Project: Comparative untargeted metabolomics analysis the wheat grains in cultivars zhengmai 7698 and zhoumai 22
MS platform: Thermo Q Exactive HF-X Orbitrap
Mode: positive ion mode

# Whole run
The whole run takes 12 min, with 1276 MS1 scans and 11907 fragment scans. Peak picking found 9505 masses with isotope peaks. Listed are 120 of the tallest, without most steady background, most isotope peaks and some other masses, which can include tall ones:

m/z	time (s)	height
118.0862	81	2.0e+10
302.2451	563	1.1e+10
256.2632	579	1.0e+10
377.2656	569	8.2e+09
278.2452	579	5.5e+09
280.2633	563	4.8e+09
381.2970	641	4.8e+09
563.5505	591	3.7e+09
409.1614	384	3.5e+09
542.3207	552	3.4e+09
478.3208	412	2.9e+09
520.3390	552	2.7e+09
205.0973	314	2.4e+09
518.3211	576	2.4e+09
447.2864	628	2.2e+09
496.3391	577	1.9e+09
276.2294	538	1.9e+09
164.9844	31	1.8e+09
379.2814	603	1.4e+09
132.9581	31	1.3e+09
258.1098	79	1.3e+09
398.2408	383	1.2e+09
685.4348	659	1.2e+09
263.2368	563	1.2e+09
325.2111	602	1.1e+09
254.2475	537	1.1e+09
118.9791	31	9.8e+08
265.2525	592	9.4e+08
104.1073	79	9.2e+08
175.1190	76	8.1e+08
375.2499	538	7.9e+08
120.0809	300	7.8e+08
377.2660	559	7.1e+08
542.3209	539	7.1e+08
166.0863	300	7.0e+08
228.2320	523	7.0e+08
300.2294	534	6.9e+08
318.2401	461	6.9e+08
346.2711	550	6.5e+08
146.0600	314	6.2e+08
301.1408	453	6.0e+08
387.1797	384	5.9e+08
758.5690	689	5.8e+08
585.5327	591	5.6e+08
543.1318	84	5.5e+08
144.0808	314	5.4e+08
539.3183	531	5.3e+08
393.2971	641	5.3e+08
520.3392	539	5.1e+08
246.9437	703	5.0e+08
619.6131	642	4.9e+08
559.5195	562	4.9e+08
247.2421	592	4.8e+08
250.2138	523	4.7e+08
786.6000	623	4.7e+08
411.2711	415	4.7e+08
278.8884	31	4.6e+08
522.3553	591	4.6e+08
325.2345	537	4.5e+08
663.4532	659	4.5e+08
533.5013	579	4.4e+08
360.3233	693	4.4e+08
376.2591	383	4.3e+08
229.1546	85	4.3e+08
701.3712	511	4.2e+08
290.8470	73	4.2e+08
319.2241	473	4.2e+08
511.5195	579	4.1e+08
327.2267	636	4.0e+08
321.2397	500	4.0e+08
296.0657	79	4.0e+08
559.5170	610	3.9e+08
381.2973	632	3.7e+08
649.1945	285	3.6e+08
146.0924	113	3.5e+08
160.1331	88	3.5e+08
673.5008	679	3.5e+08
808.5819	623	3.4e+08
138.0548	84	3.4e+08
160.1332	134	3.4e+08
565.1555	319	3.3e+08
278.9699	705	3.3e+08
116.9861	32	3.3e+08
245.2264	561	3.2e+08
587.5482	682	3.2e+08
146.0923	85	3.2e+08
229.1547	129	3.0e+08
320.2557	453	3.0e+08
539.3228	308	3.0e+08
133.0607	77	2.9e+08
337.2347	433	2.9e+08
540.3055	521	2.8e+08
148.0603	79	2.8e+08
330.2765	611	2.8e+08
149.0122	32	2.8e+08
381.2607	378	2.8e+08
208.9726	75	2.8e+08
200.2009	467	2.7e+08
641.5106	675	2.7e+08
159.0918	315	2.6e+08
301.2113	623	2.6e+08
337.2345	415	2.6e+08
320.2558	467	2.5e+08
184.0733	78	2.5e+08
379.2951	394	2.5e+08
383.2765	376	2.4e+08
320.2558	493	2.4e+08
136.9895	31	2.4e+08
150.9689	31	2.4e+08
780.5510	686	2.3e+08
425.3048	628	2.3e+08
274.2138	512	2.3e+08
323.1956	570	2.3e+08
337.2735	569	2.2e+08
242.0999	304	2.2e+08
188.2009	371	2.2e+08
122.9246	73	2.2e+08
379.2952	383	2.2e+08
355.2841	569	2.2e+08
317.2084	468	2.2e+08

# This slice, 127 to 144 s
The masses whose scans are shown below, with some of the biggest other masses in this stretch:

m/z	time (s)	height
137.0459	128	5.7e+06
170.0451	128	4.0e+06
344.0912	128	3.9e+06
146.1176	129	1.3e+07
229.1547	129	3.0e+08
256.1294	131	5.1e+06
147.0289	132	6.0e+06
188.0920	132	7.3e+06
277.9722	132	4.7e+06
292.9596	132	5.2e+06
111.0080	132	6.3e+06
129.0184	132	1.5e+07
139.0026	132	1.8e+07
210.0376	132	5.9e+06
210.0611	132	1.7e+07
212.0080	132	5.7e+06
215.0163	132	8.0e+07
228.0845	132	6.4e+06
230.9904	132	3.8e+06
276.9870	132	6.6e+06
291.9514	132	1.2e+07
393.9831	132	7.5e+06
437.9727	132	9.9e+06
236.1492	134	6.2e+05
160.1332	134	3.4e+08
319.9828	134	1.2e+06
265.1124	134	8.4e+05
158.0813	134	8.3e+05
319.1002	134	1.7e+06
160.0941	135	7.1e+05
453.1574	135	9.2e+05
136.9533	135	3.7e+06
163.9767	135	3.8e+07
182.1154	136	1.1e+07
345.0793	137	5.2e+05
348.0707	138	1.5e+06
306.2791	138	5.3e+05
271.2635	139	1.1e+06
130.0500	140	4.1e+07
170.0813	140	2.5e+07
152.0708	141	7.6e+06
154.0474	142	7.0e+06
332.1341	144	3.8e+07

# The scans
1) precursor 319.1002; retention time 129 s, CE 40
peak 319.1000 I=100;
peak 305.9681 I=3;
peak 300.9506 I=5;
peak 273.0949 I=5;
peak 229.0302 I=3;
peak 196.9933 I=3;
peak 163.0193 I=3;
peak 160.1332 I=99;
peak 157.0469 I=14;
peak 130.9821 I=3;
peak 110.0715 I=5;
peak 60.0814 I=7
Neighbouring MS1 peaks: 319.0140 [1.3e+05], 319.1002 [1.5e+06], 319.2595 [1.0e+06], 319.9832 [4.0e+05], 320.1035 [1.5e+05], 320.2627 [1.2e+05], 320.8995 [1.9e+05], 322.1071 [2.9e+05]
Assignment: Neutral losses: C6H10O5 to 157.0469. Ion formula probably C11H20NaO9+. The call may need more than this one scan.

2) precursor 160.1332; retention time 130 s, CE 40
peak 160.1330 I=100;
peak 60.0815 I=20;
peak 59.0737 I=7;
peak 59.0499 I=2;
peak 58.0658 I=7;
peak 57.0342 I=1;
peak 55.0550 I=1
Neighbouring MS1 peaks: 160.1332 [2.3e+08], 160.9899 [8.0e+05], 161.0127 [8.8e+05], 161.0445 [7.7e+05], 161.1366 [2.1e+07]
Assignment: Ion formula C8H18NO2+; adduct and structure open. (p = 1.00)

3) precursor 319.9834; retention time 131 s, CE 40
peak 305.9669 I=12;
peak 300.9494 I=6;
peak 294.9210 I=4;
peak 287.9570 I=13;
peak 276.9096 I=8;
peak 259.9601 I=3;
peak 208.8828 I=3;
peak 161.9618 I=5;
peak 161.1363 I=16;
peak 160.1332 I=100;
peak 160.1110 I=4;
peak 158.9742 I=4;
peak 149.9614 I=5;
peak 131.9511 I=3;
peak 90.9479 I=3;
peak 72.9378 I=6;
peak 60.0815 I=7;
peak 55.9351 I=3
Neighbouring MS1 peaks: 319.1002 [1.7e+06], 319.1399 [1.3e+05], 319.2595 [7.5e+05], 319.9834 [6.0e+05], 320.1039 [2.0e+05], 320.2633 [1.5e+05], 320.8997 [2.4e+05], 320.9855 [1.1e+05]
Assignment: Likely inorganic or metal-containing ion. (p = 0.80) The spectrum may be mixed.

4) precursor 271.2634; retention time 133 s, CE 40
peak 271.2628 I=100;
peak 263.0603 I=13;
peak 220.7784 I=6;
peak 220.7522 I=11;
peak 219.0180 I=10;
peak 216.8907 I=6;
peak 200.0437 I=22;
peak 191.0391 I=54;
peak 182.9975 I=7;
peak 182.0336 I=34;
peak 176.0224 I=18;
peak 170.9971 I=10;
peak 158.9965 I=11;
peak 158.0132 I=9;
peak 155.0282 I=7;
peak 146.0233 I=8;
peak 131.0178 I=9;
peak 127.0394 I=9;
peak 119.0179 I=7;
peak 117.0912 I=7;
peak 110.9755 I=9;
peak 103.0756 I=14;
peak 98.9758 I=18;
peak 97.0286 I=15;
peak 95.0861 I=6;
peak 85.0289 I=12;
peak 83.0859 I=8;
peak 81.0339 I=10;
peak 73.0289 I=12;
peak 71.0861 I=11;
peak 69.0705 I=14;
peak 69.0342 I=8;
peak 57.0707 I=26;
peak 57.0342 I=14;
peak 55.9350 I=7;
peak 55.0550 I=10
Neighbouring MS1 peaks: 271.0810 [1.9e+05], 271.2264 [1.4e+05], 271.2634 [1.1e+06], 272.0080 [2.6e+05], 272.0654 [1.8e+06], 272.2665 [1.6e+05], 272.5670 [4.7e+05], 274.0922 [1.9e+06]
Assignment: By mass alone: 103.0756 C5H11O2+, 73.0289 C3H5O2+, 69.0705 C5H9+, 57.0707 C4H9+, 57.0342 C3H5O+. No confident formula. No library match.

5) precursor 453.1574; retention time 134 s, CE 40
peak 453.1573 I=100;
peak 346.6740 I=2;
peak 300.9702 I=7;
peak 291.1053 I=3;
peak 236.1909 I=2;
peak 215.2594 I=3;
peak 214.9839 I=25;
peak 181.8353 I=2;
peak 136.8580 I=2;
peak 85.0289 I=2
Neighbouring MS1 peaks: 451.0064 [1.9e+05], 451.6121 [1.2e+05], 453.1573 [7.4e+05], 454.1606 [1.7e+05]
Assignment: Neutral losses: C6H10O5 to 291.1053. By mass alone: 85.0289 C4H5O2+. No confident formula. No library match.

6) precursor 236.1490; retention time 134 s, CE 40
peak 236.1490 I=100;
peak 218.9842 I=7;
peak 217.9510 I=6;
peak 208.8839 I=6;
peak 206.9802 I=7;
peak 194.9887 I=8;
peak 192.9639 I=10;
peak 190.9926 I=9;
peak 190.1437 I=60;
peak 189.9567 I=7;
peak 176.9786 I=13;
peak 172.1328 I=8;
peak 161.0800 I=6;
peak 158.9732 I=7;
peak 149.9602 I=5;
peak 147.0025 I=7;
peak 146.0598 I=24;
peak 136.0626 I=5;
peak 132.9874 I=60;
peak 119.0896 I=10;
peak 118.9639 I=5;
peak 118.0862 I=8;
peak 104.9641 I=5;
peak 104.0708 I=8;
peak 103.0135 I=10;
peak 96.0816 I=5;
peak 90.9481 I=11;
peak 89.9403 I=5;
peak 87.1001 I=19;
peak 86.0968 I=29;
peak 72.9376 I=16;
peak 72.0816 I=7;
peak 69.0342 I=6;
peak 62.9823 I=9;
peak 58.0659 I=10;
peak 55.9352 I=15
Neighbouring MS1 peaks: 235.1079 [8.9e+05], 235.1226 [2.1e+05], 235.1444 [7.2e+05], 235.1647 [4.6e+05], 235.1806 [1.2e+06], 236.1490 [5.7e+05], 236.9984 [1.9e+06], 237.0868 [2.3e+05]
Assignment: Neutral losses: CH2O2 to 190.1437, CH2O2 + H2O to 172.1328. Ion formula probably C10H22NO5+.

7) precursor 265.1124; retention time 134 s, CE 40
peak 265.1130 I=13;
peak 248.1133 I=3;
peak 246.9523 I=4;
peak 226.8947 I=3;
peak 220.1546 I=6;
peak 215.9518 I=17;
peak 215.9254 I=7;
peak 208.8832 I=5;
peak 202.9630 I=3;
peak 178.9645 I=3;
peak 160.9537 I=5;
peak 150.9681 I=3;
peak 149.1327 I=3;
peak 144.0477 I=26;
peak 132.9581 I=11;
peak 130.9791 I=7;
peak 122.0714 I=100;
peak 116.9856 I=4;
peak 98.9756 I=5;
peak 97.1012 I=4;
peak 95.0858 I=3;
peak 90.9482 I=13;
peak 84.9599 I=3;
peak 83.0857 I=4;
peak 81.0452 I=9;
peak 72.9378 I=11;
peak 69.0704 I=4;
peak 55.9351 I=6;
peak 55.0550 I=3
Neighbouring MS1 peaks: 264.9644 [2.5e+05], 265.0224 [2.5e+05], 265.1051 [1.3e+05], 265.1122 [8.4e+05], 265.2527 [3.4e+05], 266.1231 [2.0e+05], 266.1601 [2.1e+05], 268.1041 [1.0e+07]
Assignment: Ion formula probably C12H17N4OS+. (p = 0.89) The spectrum may be mixed.

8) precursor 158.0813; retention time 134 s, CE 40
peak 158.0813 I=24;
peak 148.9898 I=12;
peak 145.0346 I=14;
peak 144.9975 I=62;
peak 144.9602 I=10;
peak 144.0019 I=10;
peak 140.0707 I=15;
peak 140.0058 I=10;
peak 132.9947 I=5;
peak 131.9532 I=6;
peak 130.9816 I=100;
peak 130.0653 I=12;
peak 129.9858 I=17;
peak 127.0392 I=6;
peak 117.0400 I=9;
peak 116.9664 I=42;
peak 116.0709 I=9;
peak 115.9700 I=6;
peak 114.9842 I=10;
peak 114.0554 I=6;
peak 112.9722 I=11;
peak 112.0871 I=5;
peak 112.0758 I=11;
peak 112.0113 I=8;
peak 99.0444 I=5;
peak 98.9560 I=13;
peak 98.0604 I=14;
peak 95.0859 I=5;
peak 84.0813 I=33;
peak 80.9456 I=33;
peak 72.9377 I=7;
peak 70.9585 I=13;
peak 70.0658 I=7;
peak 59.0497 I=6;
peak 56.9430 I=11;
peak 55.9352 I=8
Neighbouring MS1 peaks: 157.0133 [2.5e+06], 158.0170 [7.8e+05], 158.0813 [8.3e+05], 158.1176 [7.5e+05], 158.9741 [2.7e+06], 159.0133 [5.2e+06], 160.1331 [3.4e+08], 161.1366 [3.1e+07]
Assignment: Neutral losses: C2H2O3 to 84.0813. Ion C7H12NO3+, likely [M+H]+ of C7H11NO3; structure open. Much of the strong signal is not assigned to this ion. The spectrum may be mixed.

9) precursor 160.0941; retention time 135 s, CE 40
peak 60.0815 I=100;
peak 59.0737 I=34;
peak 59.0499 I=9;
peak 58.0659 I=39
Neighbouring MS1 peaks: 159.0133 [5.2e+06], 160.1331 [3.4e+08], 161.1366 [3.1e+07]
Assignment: By mass alone: 60.0815 C3H10N+. No confident formula. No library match. The spectrum may be mixed.

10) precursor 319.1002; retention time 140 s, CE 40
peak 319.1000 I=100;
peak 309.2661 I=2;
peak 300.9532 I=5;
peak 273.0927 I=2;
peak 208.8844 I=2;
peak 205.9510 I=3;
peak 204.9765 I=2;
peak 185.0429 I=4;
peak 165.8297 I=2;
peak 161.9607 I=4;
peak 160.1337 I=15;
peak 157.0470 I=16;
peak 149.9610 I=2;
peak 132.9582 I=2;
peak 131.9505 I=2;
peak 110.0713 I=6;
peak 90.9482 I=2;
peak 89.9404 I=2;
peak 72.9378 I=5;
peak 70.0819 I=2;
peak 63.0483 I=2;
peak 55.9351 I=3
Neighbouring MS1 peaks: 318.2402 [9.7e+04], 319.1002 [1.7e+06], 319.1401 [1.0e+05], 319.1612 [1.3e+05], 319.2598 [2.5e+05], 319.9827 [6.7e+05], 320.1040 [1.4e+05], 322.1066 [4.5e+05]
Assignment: Neutral losses: C6H10O5 to 157.0470. Ion formula probably C11H20NaO9+. The call may need more than this one scan.

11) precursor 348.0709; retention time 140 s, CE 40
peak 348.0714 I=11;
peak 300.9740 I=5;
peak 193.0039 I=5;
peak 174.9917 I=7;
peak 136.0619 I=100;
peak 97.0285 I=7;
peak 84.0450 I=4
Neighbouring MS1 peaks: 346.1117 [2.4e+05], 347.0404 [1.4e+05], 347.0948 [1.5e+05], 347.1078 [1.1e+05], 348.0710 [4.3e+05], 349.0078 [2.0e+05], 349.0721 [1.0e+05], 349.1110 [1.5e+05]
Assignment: [M+H]+ of C10H14N5O7P, probably adenosine 5'-monophosphate, Nc1ncnc2c1ncn2C1OC(COP(=O)(O)O)C(O)C1O. (p = 0.74).
Structure candidates for C10H14N5O7P [M+H]+, most likely first: 74% adenosine 5'-monophosphate, Nc1ncnc2c1ncn2C1OC(COP(=O)(O)O)C(O)C1O; 5% 2'-Adenylic acid, Nc1ncnc2c1ncn2C1OC(CO)C(O)C1OP(=O)(O)O; 21% none of these

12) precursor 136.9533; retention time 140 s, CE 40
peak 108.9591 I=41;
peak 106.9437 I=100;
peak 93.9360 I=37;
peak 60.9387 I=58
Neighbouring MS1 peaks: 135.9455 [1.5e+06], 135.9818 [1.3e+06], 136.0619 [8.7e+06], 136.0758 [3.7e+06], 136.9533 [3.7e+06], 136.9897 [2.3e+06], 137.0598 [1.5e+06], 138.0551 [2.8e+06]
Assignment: Likely inorganic or metal-containing ion. (p = 0.80) The spectrum may be mixed.

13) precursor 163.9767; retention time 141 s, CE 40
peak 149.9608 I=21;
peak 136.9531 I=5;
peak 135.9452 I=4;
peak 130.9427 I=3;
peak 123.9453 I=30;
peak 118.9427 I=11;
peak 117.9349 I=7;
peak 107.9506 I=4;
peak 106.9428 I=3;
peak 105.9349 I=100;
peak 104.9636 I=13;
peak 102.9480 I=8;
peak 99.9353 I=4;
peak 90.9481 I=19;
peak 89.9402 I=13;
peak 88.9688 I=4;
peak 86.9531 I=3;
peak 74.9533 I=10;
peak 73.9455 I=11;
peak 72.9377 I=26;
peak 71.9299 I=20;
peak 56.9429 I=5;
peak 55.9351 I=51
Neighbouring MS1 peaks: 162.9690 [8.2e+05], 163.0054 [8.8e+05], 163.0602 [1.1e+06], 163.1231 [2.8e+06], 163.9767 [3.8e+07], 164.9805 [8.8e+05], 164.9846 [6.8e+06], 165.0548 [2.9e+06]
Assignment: Likely inorganic or metal-containing ion. (p = 0.80)

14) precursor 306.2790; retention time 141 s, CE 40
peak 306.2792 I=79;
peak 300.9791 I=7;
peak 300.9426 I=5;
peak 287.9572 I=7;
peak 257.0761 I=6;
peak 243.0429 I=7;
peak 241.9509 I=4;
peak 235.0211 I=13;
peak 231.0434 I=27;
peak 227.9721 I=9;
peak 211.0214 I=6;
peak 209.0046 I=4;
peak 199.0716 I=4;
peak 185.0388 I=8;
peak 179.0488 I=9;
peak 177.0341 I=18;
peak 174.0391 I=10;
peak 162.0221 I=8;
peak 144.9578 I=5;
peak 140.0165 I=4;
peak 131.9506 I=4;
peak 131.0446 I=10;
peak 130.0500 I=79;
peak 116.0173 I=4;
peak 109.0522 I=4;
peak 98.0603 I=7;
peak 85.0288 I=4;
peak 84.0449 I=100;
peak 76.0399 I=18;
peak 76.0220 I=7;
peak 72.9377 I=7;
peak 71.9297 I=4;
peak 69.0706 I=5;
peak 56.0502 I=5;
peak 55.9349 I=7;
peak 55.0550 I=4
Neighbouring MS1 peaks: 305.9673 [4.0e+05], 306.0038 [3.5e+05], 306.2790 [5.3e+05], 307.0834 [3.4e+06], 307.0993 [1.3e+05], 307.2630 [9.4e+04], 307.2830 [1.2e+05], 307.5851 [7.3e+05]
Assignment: Ion formula probably C20H36NO+. Another ion of the same compound would help confirm this. The spectrum may be mixed.

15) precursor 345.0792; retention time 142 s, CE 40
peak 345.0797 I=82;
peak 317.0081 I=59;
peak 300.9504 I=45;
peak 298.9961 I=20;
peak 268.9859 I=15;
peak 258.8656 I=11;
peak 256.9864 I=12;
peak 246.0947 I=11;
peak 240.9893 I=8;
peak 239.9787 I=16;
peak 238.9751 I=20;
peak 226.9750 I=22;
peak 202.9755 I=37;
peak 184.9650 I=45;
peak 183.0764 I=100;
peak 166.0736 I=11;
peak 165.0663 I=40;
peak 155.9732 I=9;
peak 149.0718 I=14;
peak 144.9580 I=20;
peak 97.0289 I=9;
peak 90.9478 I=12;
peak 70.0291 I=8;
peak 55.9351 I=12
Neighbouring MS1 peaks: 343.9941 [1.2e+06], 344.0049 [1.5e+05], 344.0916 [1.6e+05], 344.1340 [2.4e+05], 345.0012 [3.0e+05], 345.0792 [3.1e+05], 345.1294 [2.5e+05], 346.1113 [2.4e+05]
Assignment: By mass alone: 97.0289 C5H5O2+, 70.0291 C3H4NO+. No confident formula. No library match. The spectrum may be mixed.

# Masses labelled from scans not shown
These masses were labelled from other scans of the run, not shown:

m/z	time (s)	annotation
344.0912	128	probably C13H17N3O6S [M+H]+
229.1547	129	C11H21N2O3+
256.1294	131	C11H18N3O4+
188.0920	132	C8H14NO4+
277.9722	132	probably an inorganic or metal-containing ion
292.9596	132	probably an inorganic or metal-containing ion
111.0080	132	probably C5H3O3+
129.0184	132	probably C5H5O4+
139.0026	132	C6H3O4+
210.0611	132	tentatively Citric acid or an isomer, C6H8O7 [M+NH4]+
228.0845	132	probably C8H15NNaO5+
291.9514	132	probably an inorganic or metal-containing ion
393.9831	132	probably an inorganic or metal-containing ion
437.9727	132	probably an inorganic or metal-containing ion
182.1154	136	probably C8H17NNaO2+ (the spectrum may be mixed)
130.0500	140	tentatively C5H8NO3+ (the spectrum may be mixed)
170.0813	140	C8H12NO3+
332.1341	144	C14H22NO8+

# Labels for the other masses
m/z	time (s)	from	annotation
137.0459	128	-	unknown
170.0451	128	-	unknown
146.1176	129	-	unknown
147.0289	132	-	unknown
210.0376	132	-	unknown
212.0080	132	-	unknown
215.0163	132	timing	probably [M+Na]+ of the molecule that gives 210.0611 (tentatively Citric acid or an isomer)
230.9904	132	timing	probably [M+K]+ of the molecule that gives 210.0611 (tentatively Citric acid or an isomer)
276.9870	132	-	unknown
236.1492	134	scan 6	tentatively C10H22NO5+
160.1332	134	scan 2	C8H18NO2+
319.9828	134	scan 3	probably an inorganic or metal-containing ion
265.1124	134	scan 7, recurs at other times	tentatively C12H17N4OS+ (the spectrum may be mixed) (perhaps background, or a peak's tail)
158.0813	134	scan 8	probably C7H11NO3 [M+H]+ (the spectrum may be mixed)
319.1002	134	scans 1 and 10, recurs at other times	tentatively C11H20NaO9+ (perhaps background, or a peak's tail)
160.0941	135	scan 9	unknown
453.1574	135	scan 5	unknown
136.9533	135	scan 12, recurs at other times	probably an inorganic or metal-containing ion (perhaps background, or a peak's tail)
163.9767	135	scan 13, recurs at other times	probably an inorganic or metal-containing ion (perhaps background, or a peak's tail)
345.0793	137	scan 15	unknown
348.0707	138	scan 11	likely adenosine 5'-monophosphate, C10H14N5O7P [M+H]+
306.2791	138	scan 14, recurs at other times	tentatively C20H36NO+ (the spectrum may be mixed) (perhaps background, or a peak's tail)
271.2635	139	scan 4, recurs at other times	unknown (perhaps background, or a peak's tail)
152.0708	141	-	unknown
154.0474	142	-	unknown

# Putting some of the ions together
- At 132 s, 3 masses probably come from one molecule, tentatively Citric acid or an isomer (C6H8O7): 210.0611 [M+NH4]+, 215.0163 [M+Na]+ and 230.9904 [M+K]+.